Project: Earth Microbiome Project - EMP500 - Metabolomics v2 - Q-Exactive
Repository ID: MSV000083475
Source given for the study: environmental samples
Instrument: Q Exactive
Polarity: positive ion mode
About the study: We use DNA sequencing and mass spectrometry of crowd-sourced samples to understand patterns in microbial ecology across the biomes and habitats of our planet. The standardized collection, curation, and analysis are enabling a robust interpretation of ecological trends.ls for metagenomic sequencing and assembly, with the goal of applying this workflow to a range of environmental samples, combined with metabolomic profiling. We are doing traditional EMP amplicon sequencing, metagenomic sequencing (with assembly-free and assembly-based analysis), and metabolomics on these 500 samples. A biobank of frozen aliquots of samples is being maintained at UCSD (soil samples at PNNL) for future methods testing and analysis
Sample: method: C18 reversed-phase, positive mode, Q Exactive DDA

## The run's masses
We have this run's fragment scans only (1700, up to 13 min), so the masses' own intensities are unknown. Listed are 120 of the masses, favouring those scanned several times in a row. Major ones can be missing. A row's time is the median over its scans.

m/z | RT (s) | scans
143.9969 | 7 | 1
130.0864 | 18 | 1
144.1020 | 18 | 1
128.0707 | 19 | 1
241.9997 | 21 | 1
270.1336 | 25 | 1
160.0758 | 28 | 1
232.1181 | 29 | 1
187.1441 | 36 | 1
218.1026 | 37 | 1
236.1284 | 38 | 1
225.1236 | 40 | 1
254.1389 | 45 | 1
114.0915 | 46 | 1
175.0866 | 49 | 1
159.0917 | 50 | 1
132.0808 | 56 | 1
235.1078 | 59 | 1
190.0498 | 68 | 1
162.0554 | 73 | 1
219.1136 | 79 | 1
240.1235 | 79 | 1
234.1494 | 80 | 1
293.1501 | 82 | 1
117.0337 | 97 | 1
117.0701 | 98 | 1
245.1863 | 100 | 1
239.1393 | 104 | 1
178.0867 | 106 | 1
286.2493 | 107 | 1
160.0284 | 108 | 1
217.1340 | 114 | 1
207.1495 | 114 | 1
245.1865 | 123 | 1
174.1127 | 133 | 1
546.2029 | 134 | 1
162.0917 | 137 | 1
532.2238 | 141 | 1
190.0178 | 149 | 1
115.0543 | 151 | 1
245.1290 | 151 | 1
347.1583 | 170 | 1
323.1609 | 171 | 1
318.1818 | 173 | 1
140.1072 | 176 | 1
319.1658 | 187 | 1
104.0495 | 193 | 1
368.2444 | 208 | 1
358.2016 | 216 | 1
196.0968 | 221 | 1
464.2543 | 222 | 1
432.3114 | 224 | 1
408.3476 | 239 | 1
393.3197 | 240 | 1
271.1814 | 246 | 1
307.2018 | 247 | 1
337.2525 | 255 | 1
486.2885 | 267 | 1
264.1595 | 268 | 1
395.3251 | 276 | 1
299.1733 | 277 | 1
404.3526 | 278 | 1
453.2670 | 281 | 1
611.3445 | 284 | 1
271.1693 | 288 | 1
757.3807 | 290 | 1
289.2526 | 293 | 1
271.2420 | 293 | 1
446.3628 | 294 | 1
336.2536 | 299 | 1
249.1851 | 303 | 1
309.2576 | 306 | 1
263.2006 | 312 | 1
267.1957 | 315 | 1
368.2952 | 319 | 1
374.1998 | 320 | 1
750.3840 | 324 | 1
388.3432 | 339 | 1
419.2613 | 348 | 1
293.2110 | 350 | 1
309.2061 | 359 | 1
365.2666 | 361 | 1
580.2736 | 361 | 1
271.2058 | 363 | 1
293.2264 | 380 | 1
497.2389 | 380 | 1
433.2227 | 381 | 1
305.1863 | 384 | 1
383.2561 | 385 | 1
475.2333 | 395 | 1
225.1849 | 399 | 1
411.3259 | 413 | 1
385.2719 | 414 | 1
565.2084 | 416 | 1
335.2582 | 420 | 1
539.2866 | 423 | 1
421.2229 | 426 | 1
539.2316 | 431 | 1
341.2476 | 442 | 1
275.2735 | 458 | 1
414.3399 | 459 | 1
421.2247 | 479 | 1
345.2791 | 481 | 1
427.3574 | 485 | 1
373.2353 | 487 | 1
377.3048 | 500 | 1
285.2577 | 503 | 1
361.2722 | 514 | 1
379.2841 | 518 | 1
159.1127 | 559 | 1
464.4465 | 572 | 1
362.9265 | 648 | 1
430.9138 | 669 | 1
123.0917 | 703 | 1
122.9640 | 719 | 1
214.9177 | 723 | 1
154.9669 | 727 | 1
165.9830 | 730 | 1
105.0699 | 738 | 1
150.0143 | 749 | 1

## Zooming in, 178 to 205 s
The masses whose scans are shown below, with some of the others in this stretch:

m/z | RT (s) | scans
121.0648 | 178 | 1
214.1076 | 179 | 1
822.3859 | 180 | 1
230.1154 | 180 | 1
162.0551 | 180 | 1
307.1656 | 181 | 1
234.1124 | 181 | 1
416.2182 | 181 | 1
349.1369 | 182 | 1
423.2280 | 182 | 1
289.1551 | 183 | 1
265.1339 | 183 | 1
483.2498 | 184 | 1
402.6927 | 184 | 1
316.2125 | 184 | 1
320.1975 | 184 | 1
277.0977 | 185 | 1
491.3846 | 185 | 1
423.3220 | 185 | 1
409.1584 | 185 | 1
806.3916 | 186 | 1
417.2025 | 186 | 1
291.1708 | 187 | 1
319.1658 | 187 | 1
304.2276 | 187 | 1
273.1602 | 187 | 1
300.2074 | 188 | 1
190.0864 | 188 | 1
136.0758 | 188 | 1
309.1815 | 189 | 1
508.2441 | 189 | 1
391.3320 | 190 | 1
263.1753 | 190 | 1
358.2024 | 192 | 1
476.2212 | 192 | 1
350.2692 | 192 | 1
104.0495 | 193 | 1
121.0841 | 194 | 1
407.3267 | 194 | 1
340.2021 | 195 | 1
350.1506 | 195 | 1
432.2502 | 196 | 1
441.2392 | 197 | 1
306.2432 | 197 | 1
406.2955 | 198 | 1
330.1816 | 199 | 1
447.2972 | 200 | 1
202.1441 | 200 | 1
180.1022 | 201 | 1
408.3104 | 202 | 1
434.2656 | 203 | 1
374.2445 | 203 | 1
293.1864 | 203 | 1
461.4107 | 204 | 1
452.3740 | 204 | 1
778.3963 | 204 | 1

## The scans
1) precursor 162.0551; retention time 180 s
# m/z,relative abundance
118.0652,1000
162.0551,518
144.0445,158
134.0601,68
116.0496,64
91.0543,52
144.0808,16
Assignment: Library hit: Indole-3-carboxylic acid; C9H7NO2; [M+H]+; O=C(O)c1c[nH]c2ccccc12.
Peak formulas, by exact mass: m/z 91.0543 C7H7+ (loss of C2HNO2); m/z 116.0496 C8H6N+ (loss of CH2O2); m/z 118.0652 C8H8N+ (loss of CO2); m/z 134.0601 C8H8NO+ (loss of CO); m/z 144.0445 C9H6NO+ (loss of H2O); m/z 162.0551 precursor

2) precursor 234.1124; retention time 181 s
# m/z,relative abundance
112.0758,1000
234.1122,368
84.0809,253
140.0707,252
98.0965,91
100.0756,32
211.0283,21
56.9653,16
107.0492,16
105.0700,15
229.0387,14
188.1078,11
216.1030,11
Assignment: Likely formula C13H15NO3 ([M+H]+, ion C13H16NO3+).
Peak formulas, by exact mass: m/z 84.0809 C5H10N+; m/z 98.0965 C6H12N+; m/z 112.0758 C6H10NO+; m/z 140.0707 C7H10NO2+ (loss of C6H6O); m/z 234.1122 precursor
Structure candidates for C13H15NO3 [M+H]+, most likely first: 1-[2-(4-hydroxyphenyl)-2-oxoethyl]piperidin-2-one, O=C(CN1CCCCC1=O)c1ccc(O)cc1 (50%); 1-[2-(2-hydroxyphenyl)-2-oxoethyl]piperidin-2-one, O=C(CN1CCCCC1=O)c1ccccc1O (16%); not listed (34%)

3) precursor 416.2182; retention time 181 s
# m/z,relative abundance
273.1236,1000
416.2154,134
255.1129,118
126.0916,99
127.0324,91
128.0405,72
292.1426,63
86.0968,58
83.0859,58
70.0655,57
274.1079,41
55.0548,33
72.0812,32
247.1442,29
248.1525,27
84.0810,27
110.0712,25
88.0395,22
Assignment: Tentative composition C22H30N3O5+.
Peak formulas, by exact mass: m/z 70.0655 C4H8N+; m/z 83.0859 C6H11+; m/z 86.0968 C5H12N+; m/z 126.0916 C7H12NO+; m/z 255.1129 C15H15N2O2+; m/z 273.1236 C15H17N2O3+; m/z 274.1079 C15H16NO4+; m/z 416.2154 precursor

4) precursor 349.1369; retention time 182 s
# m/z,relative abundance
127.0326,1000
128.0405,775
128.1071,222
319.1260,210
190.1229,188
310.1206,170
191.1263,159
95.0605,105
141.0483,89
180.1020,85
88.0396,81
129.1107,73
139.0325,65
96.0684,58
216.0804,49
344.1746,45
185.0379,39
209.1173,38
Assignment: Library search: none. Ranked ion formulas (unconfirmed): C21H21N2OS+ 0.69. The first would be C21H20N2OS as [M+H]+. If C21H21N2OS+: peaks explained: 319.1260 C20H19N2S+, 216.0804 C16H10N+, 190.1229 C12H16NO+, 141.0483 C6H9N2S+, 139.0325 C6H7N2S+, 128.1071 C7H14NO+, 127.0326 C5H7N2S+, 95.0605 C5H7N2+. Neutral losses: CH2O to 319.1260.

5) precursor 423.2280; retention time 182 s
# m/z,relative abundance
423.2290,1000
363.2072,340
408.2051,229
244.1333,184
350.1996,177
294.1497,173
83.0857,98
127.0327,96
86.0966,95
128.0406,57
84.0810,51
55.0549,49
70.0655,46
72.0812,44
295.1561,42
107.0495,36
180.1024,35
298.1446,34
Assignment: Composition C25H31N2O4+; not identified further.
Peak formulas, by exact mass: m/z 55.0549 C4H7+; m/z 70.0655 C4H8N+; m/z 72.0812 C4H10N+; m/z 83.0857 C6H11+; m/z 84.0810 C5H10N+; m/z 86.0966 C5H12N+; m/z 107.0495 C7H7O+; m/z 180.1024 C10H14NO2+; m/z 244.1333 C15H18NO2+; m/z 294.1497 C19H20NO2+; m/z 295.1561 C19H21NO2+•; m/z 298.1446 C18H20NO3+; m/z 350.1996 C22H26N2O2+•; m/z 363.2072 C23H27N2O2+ (loss of C2H4O2); m/z 408.2051 C24H28N2O4+•; m/z 423.2290 precursor

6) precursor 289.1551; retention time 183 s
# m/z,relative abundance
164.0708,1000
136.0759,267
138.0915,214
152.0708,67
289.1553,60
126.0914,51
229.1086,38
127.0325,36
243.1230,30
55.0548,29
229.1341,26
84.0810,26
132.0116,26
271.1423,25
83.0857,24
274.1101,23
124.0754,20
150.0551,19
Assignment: Composition C16H21N2O3+; not identified further.
Peak formulas, by exact mass: m/z 126.0914 C7H12NO+; m/z 136.0759 C8H10NO+; m/z 138.0915 C8H12NO+; m/z 152.0708 C8H10NO2+; m/z 164.0708 C9H10NO2+; m/z 289.1553 precursor

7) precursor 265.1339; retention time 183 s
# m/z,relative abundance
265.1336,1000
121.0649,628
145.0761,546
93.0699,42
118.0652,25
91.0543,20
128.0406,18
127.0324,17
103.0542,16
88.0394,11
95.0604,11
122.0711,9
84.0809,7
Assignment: Likely formula C17H16N2O ([M+H]+, ion C17H17N2O+).
Peak formulas, by exact mass: m/z 93.0699 C7H9+; m/z 118.0652 C8H8N+; m/z 121.0649 C8H9O+; m/z 145.0761 C9H9N2+; m/z 265.1336 precursor
Structure candidates for C17H16N2O [M+H]+, most likely first: Oc1ccc(CCN=Cc2c[nH]c3ccccc23)cc1 (in silico) (13%); not listed (87%)

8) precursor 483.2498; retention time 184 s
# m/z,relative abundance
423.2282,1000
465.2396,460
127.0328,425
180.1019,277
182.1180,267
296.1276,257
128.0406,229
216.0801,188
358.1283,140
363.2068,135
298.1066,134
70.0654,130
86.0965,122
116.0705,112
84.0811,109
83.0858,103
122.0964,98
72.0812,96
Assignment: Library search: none. No confident formula. Neutral losses: H2O to 465.2396, C2H4O2 to 423.2282. Fragments with one fitting formula: 122.0964 C8H12N+, 116.0705 C5H10NO2+, 86.0965 C5H12N+, 84.0811 C5H10N+, 83.0858 C6H11+, 72.0812 C4H10N+, 70.0654 C4H8N+.

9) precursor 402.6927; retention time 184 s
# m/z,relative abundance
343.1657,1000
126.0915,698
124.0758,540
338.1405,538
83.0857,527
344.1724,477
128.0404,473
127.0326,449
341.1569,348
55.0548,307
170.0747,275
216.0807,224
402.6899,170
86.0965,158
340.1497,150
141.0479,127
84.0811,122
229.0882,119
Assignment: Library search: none. No confident formula. Fragments with one fitting formula: 126.0915 C7H12NO+, 124.0758 C7H10NO+, 86.0965 C5H12N+, 84.0811 C5H10N+, 83.0857 C6H11+. Often a marker: 86.0965 (leucine or isoleucine immonium); isomers are possible.

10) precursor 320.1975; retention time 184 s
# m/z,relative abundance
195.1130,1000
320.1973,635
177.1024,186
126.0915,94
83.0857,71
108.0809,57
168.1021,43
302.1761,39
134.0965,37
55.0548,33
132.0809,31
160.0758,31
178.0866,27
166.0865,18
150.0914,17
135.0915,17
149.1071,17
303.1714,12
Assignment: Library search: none. Ranked ion formulas (unconfirmed): C17H26N3O3+ 0.82. The first would be C17H25N3O3 as [M+H]+. If C17H26N3O3+: peaks explained: 195.1130 C10H15N2O2+, 177.1024 C10H13N2O+, 168.1021 C9H14NO2+, 126.0915 C7H12NO+, 108.0809 C7H10N+, 83.0857 C6H11+.

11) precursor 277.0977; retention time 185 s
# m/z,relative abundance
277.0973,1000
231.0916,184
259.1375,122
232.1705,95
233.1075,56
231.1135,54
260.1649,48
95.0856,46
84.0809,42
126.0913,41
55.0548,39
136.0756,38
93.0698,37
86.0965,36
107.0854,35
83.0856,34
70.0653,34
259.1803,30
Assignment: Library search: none. No confident formula. Neutral losses: CO2 to 233.1075, CH2O2 to 231.0916. Fragments with one fitting formula: 136.0756 C8H10NO+, 126.0913 C7H12NO+, 107.0854 C8H11+, 95.0856 C7H11+, 93.0698 C7H9+, 86.0965 C5H12N+, 84.0809 C5H10N+, 83.0856 C6H11+, 70.0653 C4H8N+, 55.0548 C4H7+. Often a marker: 136.0756 (tyrosine immonium), 86.0965 (leucine or isoleucine immonium), 84.0809 (lysine or pipecolate immonium); isomers are possible.

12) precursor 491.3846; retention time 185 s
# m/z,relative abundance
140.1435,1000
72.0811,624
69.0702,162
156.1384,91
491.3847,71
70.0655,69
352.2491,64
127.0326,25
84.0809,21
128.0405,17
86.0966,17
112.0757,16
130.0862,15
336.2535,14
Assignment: C29H51N2O4+ fits the precursor's mass; [M+H]+ of C29H50N2O4. Structure not assigned.
Peak formulas, by exact mass: m/z 69.0702 C5H9+; m/z 70.0655 C4H8N+; m/z 72.0811 C4H10N+; m/z 140.1435 C9H18N+; m/z 156.1384 C9H18NO+; m/z 352.2491 C20H34NO4+; m/z 491.3847 precursor

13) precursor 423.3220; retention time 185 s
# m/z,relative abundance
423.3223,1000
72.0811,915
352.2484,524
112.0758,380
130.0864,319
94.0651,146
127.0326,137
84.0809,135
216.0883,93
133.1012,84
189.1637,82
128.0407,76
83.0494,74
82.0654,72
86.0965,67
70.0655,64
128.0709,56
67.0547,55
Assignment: Tentative composition C24H43N2O4+.
Peak formulas, by exact mass: m/z 67.0547 C5H7+; m/z 70.0655 C4H8N+; m/z 72.0811 C4H10N+; m/z 82.0654 C5H8N+; m/z 83.0494 C5H7O+; m/z 84.0809 C5H10N+; m/z 86.0965 C5H12N+; m/z 94.0651 C6H8N+; m/z 112.0758 C6H10NO+; m/z 128.0709 C6H10NO2+; m/z 130.0864 C6H12NO2+; m/z 133.1012 C10H13+; m/z 189.1637 C14H21+; m/z 352.2484 C20H34NO4+ (loss of C4H9N); m/z 423.3223 precursor

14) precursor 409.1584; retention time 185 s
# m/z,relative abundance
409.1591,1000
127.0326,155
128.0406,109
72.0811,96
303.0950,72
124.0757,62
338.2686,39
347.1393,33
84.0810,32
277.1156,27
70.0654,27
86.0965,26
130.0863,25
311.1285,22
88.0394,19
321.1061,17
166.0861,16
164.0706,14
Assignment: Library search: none. Ranked ion formulas (unconfirmed): C23H25N2O3S+ 0.73. The first would be C23H24N2O3S as [M+H]+. If C23H25N2O3S+: assigned ions: 347.1393 C21H19N2O3+, 321.1061 C19H17N2OS+, 303.0950 C19H15N2S+, 166.0861 C9H12NO2+, 164.0706 C9H10NO2+, 130.0863 C6H12NO2+, 127.0326 C5H7N2S+, 124.0757 C7H10NO+, 88.0394 C3H6NO2+, 86.0965 C5H12N+, 84.0810 C5H10N+, 72.0811 C4H10N+, 70.0654 C4H8N+.

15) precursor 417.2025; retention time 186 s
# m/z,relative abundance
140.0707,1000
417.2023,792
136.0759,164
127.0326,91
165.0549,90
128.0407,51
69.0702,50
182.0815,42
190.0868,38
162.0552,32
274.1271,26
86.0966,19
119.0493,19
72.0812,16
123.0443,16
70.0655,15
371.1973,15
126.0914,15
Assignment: Ion C22H29N2O6+; neutral C22H28N2O6, RDBE 10; structure open.
Peak formulas, by exact mass: m/z 69.0702 C5H9+; m/z 136.0759 C8H10NO+; m/z 140.0707 C7H10NO2+; m/z 165.0549 C9H9O3+; m/z 182.0815 C9H12NO3+; m/z 417.2023 precursor

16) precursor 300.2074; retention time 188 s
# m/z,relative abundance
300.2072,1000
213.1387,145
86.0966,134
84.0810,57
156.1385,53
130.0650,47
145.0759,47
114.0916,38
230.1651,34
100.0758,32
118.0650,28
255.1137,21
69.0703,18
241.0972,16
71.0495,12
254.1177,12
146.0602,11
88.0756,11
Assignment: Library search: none. Ranked ion formulas (unconfirmed): C18H26N3O+ 0.62. The first would be C18H25N3O as [M+H]+. If C18H26N3O+: fragments: 230.1651 C14H20N3+, 213.1387 C14H17N2+, 156.1385 C9H18NO+, 146.0602 C9H8NO+, 145.0759 C9H9N2+, 130.0650 C9H8N+, 118.0650 C8H8N+, 114.0916 C6H12NO+, 100.0758 C5H10NO+, 88.0756 C4H10NO+, 86.0966 C5H12N+, 84.0810 C5H10N+, 71.0495 C4H7O+, 69.0703 C5H9+.

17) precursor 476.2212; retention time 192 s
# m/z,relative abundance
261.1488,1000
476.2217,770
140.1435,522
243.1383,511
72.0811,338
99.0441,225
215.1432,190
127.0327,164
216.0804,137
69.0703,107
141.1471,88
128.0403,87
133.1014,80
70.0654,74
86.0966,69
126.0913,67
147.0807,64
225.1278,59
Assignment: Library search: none. Ranked ion formulas (unconfirmed): C24H34N3O5S+ 0.30. Fragments with one fitting formula: 140.1435 C9H18N+, 133.1014 C10H13+, 126.0913 C7H12NO+, 99.0441 C5H7O2+, 86.0966 C5H12N+, 72.0811 C4H10N+, 70.0654 C4H8N+, 69.0703 C5H9+.

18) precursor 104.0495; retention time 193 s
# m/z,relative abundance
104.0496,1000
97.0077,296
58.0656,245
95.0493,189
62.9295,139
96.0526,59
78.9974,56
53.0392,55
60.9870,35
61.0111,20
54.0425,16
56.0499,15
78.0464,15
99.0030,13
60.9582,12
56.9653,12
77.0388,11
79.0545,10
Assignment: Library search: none. No confident formula.

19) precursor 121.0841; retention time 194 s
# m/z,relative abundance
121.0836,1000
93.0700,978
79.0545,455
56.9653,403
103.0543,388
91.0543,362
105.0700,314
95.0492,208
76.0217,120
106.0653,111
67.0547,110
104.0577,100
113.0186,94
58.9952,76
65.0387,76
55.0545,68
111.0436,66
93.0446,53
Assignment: Tentative composition C8H10N+. What was isolated is the M+1 isotope of that ion.

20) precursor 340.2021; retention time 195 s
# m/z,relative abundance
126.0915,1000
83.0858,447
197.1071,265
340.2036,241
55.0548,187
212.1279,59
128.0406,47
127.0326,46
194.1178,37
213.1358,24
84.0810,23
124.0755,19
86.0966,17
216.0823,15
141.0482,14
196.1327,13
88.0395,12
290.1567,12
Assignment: Tentative composition C20H26N3O2+.
Peak formulas, by exact mass: m/z 55.0548 C4H7+; m/z 83.0858 C6H11+; m/z 126.0915 C7H12NO+; m/z 197.1071 C13H13N2+; m/z 340.2036 precursor

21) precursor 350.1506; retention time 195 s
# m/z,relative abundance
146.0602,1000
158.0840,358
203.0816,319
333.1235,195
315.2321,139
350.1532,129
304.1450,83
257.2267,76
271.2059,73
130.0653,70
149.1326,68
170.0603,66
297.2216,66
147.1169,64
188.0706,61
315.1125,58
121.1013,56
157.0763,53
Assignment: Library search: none. Ranked ion formulas (unconfirmed): C20H20N3O3+ 0.90. The first would be C20H19N3O3 as [M+H]+. If C20H20N3O3+: fragment formulas: 333.1235 C20H17N2O3+, 315.1125 C20H15N2O2+, 304.1450 C19H18N3O+, 203.0816 C11H11N2O2+, 188.0706 C11H10NO2+, 170.0603 C11H8NO+, 157.0763 C10H9N2+, 147.1169 C11H15+, 146.0602 C9H8NO+, 130.0653 C9H8N+. Neutral losses: NH3 to 333.1235.

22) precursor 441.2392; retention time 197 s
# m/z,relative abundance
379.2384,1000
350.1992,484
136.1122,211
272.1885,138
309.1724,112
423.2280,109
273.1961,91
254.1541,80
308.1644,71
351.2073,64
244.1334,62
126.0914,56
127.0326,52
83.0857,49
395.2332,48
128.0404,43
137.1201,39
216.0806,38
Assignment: Likely formula C25H32N2O5 ([M+H]+, ion C25H33N2O5+).
Peak formulas, by exact mass: m/z 83.0857 C6H11+; m/z 126.0914 C7H12NO+; m/z 136.1122 C9H14N+; m/z 244.1334 C15H18NO2+; m/z 254.1541 C17H20NO+; m/z 272.1885 C17H24N2O+•; m/z 273.1961 C17H25N2O+; m/z 308.1644 C20H22NO2+; m/z 309.1724 C20H23NO2+•; m/z 350.1992 C22H26N2O2+•; m/z 351.2073 C22H27N2O2+ (loss of C3H6O3); m/z 379.2384 C24H31N2O2+ (loss of CH2O3); m/z 395.2332 C24H31N2O3+ (loss of CH2O2); m/z 423.2280 C25H31N2O4+ (loss of H2O)

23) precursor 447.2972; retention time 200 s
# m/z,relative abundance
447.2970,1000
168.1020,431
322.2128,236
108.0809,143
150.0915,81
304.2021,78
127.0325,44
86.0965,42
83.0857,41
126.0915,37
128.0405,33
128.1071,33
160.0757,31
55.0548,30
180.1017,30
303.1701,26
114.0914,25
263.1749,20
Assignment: Tentative composition C24H39N4O4+.
Peak formulas, by exact mass: m/z 55.0548 C4H7+; m/z 83.0857 C6H11+; m/z 86.0965 C5H12N+; m/z 108.0809 C7H10N+; m/z 114.0914 C6H12NO+; m/z 126.0915 C7H12NO+; m/z 128.1071 C7H14NO+; m/z 150.0915 C9H12NO+; m/z 160.0757 C10H10NO+; m/z 168.1020 C9H14NO2+; m/z 180.1017 C10H14NO2+; m/z 263.1749 C15H23N2O2+; m/z 303.1701 C17H23N2O3+; m/z 304.2021 C17H26N3O2+; m/z 322.2128 C17H28N3O3+; m/z 447.2970 precursor

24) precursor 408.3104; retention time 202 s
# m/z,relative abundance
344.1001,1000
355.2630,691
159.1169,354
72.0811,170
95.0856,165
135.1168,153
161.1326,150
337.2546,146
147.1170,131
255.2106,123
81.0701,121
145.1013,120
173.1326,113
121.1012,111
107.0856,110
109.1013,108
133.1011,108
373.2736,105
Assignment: Likely formula C24H38O4 ([M+NH4]+, ion C24H42NO4+).
Peak formulas, by exact mass: m/z 81.0701 C6H9+; m/z 95.0856 C7H11+; m/z 107.0856 C8H11+; m/z 109.1013 C8H13+; m/z 133.1011 C10H13+; m/z 135.1168 C10H15+; m/z 145.1013 C11H13+; m/z 147.1170 C11H15+; m/z 159.1169 C12H15+; m/z 161.1326 C12H17+; m/z 173.1326 C13H17+; m/z 355.2630 C24H35O2+ (loss of 2 H2O + NH3); m/z 373.2736 C24H37O3+ (loss of H2O + NH3)
Structure candidates for C24H38O4 [M+NH4]+, most likely first: 7alpha-hydroxy-3-oxo-5beta-cholan-24-oate, CC(CCC(=O)O)C1CCC2C3C(O)CC4CC(=O)CCC4(C)C3CCC12C (10%); 3alpha,12beta-Dihydroxy-5beta-chol-9(11)-en-24-oic Acid, CC(CCC(=O)O)C1CCC2C3CCC4CC(O)CCC4(C)C3=CC(O)C12C (7%); CC(C=CC(=O)O)C1CCC2C3CC(O)C4CC(O)CCC4(C)C3CCC12C (in silico) (7%); CC(O)(CCC(=O)O)C1CCC2C3CC=C4CC(O)CCC4(C)C3CCC21C (3%); CC(CCC(=O)O)C1C2CCC3C4C(O)CC5CC(O)CCC5(C)C4CCC321 (3%); not listed (70%)

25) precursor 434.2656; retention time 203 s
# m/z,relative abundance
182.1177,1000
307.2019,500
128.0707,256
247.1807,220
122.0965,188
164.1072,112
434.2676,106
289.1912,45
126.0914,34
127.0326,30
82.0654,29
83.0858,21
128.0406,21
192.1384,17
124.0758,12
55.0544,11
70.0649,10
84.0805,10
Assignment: Tentative composition C23H36N3O5+.
Peak formulas, by exact mass: m/z 122.0965 C8H12N+; m/z 128.0707 C6H10NO2+; m/z 164.1072 C10H14NO+; m/z 182.1177 C10H16NO2+; m/z 247.1807 C15H23N2O+; m/z 289.1912 C17H25N2O2+; m/z 307.2019 C17H27N2O3+; m/z 434.2676 precursor

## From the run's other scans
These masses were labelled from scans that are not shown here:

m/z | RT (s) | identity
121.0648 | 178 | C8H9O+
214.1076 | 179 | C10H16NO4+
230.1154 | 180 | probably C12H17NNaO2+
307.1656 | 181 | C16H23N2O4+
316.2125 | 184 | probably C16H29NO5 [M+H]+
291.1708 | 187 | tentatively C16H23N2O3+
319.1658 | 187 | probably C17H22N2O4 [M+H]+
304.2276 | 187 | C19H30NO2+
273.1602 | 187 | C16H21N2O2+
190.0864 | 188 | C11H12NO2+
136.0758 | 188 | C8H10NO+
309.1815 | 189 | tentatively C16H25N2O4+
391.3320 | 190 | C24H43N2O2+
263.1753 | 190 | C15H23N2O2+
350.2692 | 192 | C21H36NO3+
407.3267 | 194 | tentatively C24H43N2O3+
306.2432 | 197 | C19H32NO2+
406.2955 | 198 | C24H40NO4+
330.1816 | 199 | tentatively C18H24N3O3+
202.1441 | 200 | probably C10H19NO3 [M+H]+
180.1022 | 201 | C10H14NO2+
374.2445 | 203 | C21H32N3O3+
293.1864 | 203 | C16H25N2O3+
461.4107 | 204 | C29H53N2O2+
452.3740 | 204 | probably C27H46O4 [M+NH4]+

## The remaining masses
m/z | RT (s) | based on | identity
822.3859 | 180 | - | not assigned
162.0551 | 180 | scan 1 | putatively Indole-3-carboxylic acid, C9H7NO2 [M+H]+
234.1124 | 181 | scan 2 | probably C13H15NO3 [M+H]+
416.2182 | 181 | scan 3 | tentatively C22H30N3O5+
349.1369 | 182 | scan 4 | not assigned
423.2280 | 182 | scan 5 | C25H31N2O4+
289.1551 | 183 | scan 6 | C16H21N2O3+
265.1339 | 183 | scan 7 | probably C17H16N2O [M+H]+
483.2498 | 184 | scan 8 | not assigned
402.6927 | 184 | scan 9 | not assigned
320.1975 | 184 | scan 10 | not assigned
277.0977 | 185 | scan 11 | not assigned
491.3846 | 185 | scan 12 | probably C29H50N2O4 [M+H]+
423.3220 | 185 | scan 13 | tentatively C24H43N2O4+
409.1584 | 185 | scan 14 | not assigned
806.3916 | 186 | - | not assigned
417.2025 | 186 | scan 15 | C22H29N2O6+
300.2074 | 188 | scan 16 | not assigned
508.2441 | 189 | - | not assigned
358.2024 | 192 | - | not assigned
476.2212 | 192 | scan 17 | not assigned
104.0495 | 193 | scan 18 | not assigned
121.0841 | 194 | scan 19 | perhaps an isotope peak of C8H10N+
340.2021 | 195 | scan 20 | tentatively C20H26N3O2+
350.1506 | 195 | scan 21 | not assigned
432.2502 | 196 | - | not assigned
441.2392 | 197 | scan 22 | probably C25H32N2O5 [M+H]+
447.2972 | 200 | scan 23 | tentatively C24H39N4O4+
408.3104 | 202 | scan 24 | probably C24H38O4 [M+NH4]+
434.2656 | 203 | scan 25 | tentatively C23H36N3O5+
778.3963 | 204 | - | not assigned